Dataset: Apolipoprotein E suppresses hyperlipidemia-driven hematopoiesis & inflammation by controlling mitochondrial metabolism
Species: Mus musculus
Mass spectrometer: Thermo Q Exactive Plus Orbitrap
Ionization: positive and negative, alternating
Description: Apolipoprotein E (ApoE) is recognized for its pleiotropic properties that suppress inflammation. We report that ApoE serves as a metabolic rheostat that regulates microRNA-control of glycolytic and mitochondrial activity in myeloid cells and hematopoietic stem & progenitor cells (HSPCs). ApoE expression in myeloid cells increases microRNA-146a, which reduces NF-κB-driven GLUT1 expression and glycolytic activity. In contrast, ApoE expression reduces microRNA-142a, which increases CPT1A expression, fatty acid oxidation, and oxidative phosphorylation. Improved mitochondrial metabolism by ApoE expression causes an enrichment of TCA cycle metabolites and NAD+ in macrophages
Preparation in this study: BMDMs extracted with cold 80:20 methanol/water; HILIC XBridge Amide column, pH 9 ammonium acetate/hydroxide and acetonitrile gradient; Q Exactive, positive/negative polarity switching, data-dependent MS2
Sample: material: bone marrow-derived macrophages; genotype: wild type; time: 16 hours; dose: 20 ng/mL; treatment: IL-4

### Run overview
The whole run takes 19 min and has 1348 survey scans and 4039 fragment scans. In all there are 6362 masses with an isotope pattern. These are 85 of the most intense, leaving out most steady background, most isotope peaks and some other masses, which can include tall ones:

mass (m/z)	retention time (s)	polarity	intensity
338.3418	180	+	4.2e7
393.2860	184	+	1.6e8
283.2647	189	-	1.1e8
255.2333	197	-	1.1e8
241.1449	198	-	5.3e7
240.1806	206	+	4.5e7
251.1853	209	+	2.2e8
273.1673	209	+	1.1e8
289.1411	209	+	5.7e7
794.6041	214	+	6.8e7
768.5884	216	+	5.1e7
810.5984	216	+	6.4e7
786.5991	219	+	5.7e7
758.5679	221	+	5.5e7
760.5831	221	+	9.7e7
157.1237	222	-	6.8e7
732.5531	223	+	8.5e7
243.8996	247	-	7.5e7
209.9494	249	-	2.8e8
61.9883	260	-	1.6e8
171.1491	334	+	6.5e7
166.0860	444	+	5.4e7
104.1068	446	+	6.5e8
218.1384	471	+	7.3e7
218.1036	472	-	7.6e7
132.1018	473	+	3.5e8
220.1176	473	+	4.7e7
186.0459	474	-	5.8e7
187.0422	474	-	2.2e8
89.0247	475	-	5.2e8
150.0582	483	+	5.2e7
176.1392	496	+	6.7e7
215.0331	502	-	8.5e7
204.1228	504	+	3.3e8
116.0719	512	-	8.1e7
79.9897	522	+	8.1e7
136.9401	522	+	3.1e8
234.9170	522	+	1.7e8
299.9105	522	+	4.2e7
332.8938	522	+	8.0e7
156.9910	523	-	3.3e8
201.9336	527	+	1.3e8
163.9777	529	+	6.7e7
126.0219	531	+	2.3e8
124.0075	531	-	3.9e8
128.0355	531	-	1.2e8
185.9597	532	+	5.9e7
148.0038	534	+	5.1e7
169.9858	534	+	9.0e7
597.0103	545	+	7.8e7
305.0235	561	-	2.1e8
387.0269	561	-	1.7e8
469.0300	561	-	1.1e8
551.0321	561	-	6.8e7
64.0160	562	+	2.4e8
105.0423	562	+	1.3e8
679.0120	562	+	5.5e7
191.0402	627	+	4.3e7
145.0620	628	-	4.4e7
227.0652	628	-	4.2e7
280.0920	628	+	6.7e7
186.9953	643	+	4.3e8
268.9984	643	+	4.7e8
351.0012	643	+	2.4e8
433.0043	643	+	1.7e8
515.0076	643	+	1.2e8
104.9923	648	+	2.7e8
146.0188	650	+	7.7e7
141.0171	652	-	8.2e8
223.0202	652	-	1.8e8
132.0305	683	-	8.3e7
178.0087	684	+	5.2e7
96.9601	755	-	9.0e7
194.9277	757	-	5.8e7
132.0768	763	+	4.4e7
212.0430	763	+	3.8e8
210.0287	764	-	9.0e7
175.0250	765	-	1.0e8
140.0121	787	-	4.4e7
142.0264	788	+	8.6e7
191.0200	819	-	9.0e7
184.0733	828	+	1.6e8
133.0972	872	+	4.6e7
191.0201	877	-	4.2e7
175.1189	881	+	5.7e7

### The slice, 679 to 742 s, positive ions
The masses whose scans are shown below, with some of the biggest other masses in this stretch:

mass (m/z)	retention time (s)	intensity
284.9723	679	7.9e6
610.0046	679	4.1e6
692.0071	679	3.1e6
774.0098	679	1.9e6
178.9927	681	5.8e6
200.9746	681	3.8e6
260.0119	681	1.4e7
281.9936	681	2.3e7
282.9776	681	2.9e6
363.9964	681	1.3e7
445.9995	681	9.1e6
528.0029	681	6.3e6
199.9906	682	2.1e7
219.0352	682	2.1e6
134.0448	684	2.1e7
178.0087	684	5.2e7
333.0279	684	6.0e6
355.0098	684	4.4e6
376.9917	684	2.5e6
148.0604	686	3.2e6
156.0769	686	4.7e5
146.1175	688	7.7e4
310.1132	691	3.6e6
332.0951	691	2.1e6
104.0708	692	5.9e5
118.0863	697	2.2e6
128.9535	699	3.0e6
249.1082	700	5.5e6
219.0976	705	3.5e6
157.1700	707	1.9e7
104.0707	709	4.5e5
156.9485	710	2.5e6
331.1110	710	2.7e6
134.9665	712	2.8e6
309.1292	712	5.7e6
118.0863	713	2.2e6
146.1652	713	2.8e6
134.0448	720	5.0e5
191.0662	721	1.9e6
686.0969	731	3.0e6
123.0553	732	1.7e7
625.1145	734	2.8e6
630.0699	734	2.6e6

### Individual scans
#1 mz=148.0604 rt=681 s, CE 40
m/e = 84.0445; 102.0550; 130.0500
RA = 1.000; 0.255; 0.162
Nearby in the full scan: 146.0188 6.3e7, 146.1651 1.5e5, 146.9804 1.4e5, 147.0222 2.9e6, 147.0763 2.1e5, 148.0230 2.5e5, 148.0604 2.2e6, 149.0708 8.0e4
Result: [M+H]+ of glutamic acid (C5H9NO4); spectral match. NC(CCC(=O)O)C(=O)O.
Peaks: m/z 84.0445 C4H6NO+ (CH2O2 + H2O lost) | m/z 102.0550 C4H8NO2+ (CH2O2 lost) | m/z 130.0500 C5H8NO3+ (H2O lost)

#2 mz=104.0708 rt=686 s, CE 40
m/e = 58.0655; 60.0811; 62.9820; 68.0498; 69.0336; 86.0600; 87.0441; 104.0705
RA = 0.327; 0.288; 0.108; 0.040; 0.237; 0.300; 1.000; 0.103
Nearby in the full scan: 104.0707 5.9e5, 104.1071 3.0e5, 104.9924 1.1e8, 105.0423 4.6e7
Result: Likely formula C4H9NO2 ([M+H]+, ion C4H10NO2+). (p = 0.87).
Peaks: m/z 58.0655 C3H8N+ (CH2O2 lost) | m/z 60.0811 C3H10N+ (CO2 lost) | m/z 68.0498 C4H6N+ (2 H2O lost) | m/z 69.0336 C4H5O+ (H2O + NH3 lost) | m/z 86.0600 C4H8NO+ (H2O lost) | m/z 87.0441 C4H7O2+ (NH3 lost) | m/z 104.0705 C4H10NO2+ precursor

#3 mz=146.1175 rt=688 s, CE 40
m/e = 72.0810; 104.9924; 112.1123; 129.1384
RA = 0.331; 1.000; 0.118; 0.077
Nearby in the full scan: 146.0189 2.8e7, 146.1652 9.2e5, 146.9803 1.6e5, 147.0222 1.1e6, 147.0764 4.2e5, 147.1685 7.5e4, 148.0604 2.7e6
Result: Ion formula probably C7H16NO2+. Some main peaks are unassigned, so the spectrum may be mixed. The spectrum may be mixed.

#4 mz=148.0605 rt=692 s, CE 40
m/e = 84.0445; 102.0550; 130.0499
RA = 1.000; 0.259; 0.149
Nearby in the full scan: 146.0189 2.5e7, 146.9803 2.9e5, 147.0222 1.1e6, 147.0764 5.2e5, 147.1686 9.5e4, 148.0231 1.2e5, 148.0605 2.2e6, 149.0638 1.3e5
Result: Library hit: glutamic acid; C5H9NO4; [M+H]+; NC(CCC(=O)O)C(=O)O.
Peaks: m/z 84.0445 C4H6NO+ (CH2O2 + H2O lost) | m/z 102.0550 C4H8NO2+ (CH2O2 lost) | m/z 130.0499 C5H8NO3+ (H2O lost)

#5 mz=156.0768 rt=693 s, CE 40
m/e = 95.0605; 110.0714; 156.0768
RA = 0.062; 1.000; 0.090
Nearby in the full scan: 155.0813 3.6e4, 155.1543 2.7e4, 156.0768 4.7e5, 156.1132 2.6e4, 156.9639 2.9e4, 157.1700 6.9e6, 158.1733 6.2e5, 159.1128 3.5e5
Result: C6H9N3O2, seen as [M+H]+. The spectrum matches histidine, NC(Cc1cnc[nH]1)C(=O)O (MSI level 2).
Peaks: m/z 95.0605 C5H7N2+ (CH3NO2 lost) | m/z 110.0714 C5H8N3+ histidine immonium | m/z 156.0768 C6H10N3O2+ precursor

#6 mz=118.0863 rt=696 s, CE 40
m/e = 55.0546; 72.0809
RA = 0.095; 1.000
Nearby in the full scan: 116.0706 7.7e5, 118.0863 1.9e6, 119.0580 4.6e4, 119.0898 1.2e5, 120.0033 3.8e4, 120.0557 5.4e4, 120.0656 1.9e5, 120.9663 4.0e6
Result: Composition C5H12NO2+; not identified further. (p = 1.00). Class: Carboxylic acids and derivatives.
Peaks: m/z 55.0546 C4H7+ (CH5NO2 lost) | m/z 72.0809 C4H10N+ (CH2O2 lost)

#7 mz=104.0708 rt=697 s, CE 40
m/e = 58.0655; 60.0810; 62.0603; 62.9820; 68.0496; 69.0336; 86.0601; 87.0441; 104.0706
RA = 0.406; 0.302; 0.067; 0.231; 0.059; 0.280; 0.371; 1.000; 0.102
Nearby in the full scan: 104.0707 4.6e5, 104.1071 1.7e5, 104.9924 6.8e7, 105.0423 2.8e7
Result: Likely formula C4H9NO2 ([M+H]+, ion C4H10NO2+). (p = 0.86).
Peaks: m/z 58.0655 C3H8N+ (CH2O2 lost) | m/z 60.0810 C3H10N+ (CO2 lost) | m/z 62.0603 C2H8NO+ (C2H2O lost) | m/z 68.0496 C4H6N+ (2 H2O lost) | m/z 69.0336 C4H5O+ (H2O + NH3 lost) | m/z 86.0601 C4H8NO+ (H2O lost) | m/z 87.0441 C4H7O2+ (NH3 lost) | m/z 104.0706 C4H10NO2+ precursor

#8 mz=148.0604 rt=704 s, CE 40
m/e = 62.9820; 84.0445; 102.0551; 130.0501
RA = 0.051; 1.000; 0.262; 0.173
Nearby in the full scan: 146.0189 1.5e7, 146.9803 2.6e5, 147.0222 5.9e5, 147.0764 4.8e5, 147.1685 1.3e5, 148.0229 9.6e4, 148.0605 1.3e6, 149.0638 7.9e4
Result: C5H9NO4, seen as [M+H]+. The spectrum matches glutamic acid, NC(CCC(=O)O)C(=O)O (MSI level 2).
Peaks: m/z 84.0445 C4H6NO+ (CH2O2 + H2O lost) | m/z 102.0551 C4H8NO2+ (CH2O2 lost) | m/z 130.0501 C5H8NO3+ (H2O lost)

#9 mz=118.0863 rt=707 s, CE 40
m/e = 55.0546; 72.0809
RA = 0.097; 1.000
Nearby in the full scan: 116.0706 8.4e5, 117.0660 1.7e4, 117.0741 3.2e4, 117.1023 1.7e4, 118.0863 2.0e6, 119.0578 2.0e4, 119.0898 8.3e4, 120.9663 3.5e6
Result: Composition C5H12NO2+; not identified further. (p = 1.00). Class: Carboxylic acids and derivatives.
Peaks: m/z 55.0546 C4H7+ (CH5NO2 lost) | m/z 72.0809 C4H10N+ (CH2O2 lost)

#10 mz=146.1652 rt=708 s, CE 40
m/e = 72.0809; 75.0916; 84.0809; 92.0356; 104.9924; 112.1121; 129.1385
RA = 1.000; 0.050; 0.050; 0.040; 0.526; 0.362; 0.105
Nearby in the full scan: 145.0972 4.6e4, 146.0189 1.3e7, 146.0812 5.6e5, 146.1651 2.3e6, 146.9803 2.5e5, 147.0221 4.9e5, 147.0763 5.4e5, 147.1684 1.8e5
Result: Neutral formula C7H19N3 ([M+H]+); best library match spermidine, SMILES NCCCCNCCCN.
Peaks: m/z 72.0809 C4H10N+ from *CCCCN | m/z 75.0916 C3H11N2+ (C4H9N lost) | m/z 129.1385 C7H17N2+ (NH3 lost)

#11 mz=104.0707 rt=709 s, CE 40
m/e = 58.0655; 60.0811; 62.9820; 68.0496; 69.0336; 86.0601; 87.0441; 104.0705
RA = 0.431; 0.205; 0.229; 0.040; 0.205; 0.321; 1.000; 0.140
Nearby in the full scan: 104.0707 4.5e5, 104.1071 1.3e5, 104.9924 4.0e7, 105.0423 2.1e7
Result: Likely formula C4H9NO2 ([M+H]+, ion C4H10NO2+). (p = 0.86).
Peaks: m/z 58.0655 C3H8N+ (CH2O2 lost) | m/z 60.0811 C3H10N+ (CO2 lost) | m/z 68.0496 C4H6N+ (2 H2O lost) | m/z 69.0336 C4H5O+ (H2O + NH3 lost) | m/z 86.0601 C4H8NO+ (H2O lost) | m/z 87.0441 C4H7O2+ (NH3 lost) | m/z 104.0705 C4H10NO2+ precursor

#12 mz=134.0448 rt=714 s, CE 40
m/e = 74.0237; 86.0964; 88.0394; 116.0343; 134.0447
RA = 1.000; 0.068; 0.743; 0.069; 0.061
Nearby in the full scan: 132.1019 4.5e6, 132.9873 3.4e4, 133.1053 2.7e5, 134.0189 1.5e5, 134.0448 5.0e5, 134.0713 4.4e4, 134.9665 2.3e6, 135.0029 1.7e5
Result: C4H7NO4, seen as [M+H]+; assigned to Aspartic acid, NC(CC(=O)O)C(=O)O. (p = 0.97).
Peaks: m/z 74.0237 C2H4NO2+ (C2H4O2 lost) | m/z 88.0394 C3H6NO2+ (CH2O2 lost) | m/z 116.0343 C4H6NO3+ (H2O lost) | m/z 134.0447 C4H8NO4+ precursor
Possible structures for C4H7NO4 [M+H]+ (probability): Aspartic acid, NC(CC(=O)O)C(=O)O, p=0.97 | other, p=0.03

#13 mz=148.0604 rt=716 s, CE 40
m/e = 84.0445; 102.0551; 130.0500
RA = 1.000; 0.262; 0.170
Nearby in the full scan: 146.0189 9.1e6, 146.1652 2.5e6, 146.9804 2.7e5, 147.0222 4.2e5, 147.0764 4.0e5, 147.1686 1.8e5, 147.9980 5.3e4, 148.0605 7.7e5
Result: Neutral formula C5H9NO4 ([M+H]+); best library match glutamic acid, SMILES OC(=O)C(N)CCC(=O)O.
Peaks: m/z 84.0445 C4H6NO+ (CH2O2 + H2O lost) | m/z 102.0551 C4H8NO2+ (CH2O2 lost) | m/z 130.0500 C5H8NO3+ (H2O lost)

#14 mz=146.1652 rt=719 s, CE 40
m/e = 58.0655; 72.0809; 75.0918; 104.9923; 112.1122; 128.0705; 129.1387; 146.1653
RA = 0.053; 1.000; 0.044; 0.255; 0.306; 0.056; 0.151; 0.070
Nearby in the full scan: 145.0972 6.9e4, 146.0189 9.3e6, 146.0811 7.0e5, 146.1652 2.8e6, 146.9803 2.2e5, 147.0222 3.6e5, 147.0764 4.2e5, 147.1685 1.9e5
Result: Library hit: spermidine; C7H19N3; [M+H]+; NCCCCNCCCN.
Peaks: m/z 58.0655 C3H8N+ (C4H12N2 lost) | m/z 72.0809 C4H10N+ from *CCCCN | m/z 75.0918 C3H11N2+ (C4H9N lost) | m/z 129.1387 C7H17N2+ (NH3 lost) | m/z 146.1653 C7H20N3+ precursor

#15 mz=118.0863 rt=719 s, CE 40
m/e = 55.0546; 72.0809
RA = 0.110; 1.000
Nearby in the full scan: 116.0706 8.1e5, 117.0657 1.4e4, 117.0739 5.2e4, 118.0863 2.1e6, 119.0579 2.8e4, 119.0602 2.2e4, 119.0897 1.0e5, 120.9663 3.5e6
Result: Composition C5H12NO2+; not identified further. (p = 1.00).
Peaks: m/z 55.0546 C4H7+ (CH5NO2 lost) | m/z 72.0809 C4H10N+ (CH2O2 lost)

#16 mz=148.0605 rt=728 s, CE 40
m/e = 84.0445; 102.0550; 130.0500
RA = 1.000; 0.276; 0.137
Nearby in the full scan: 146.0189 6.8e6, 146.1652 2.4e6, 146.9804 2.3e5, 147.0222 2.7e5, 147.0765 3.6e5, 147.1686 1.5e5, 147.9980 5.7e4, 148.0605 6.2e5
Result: [M+H]+ of glutamic acid (C5H9NO4); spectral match. NC(CCC(=O)O)C(=O)O.
Peaks: m/z 84.0445 C4H6NO+ (CH2O2 + H2O lost) | m/z 102.0550 C4H8NO2+ (CH2O2 lost) | m/z 130.0500 C5H8NO3+ (H2O lost)

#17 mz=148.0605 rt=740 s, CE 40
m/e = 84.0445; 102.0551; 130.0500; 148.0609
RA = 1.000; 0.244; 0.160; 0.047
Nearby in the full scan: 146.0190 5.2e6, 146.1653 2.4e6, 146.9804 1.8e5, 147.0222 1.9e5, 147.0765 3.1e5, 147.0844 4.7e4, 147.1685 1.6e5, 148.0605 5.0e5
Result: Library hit: glutamic acid; C5H9NO4; [M+H]+; NC(CCC(=O)O)C(=O)O.
Peaks: m/z 84.0445 C4H6NO+ (CH2O2 + H2O lost) | m/z 102.0551 C4H8NO2+ (CH2O2 lost) | m/z 130.0500 C5H8NO3+ (H2O lost) | m/z 148.0609 C5H10NO4+ precursor

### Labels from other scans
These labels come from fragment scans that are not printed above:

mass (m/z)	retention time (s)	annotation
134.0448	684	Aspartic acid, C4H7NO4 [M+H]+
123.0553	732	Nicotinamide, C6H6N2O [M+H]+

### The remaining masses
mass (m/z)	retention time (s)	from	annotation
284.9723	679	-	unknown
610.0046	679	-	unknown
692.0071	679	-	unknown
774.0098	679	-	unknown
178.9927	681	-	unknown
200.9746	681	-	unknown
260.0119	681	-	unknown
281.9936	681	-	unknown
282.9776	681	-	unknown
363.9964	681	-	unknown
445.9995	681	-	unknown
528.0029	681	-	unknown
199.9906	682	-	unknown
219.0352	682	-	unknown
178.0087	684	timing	probably [M+2Na-H]+ of the molecule that gives 134.0448 (Aspartic acid)
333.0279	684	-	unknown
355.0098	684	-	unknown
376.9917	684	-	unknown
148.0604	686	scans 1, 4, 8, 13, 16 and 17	putatively glutamic acid, C5H9NO4 [M+H]+
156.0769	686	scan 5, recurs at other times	putatively histidine, C6H9N3O2 [M+H]+ (perhaps background, or a peak's tail)
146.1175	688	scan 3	tentatively C7H16NO2+ (the spectrum may be mixed)
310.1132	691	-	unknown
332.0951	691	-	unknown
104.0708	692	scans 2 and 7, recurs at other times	probably C4H9NO2 [M+H]+ (perhaps background, or a peak's tail)
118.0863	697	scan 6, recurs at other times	C5H12NO2+ (perhaps background, or a peak's tail)
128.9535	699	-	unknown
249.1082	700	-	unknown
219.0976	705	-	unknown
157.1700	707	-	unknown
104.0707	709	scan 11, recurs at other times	probably C4H9NO2 [M+H]+ (perhaps background, or a peak's tail)
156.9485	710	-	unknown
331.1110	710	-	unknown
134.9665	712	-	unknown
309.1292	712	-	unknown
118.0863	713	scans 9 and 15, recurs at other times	C5H12NO2+ (perhaps background, or a peak's tail)
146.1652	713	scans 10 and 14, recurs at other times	putatively spermidine, C7H19N3 [M+H]+ (perhaps background, or a peak's tail)
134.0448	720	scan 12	Aspartic acid, C4H7NO4 [M+H]+
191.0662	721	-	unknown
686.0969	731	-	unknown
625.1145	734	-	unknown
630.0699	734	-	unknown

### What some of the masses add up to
- At 684 s, 2 masses probably come from one molecule, Aspartic acid (C4H7NO4): 134.0448 [M+H]+ and 178.0087 [M+2Na-H]+.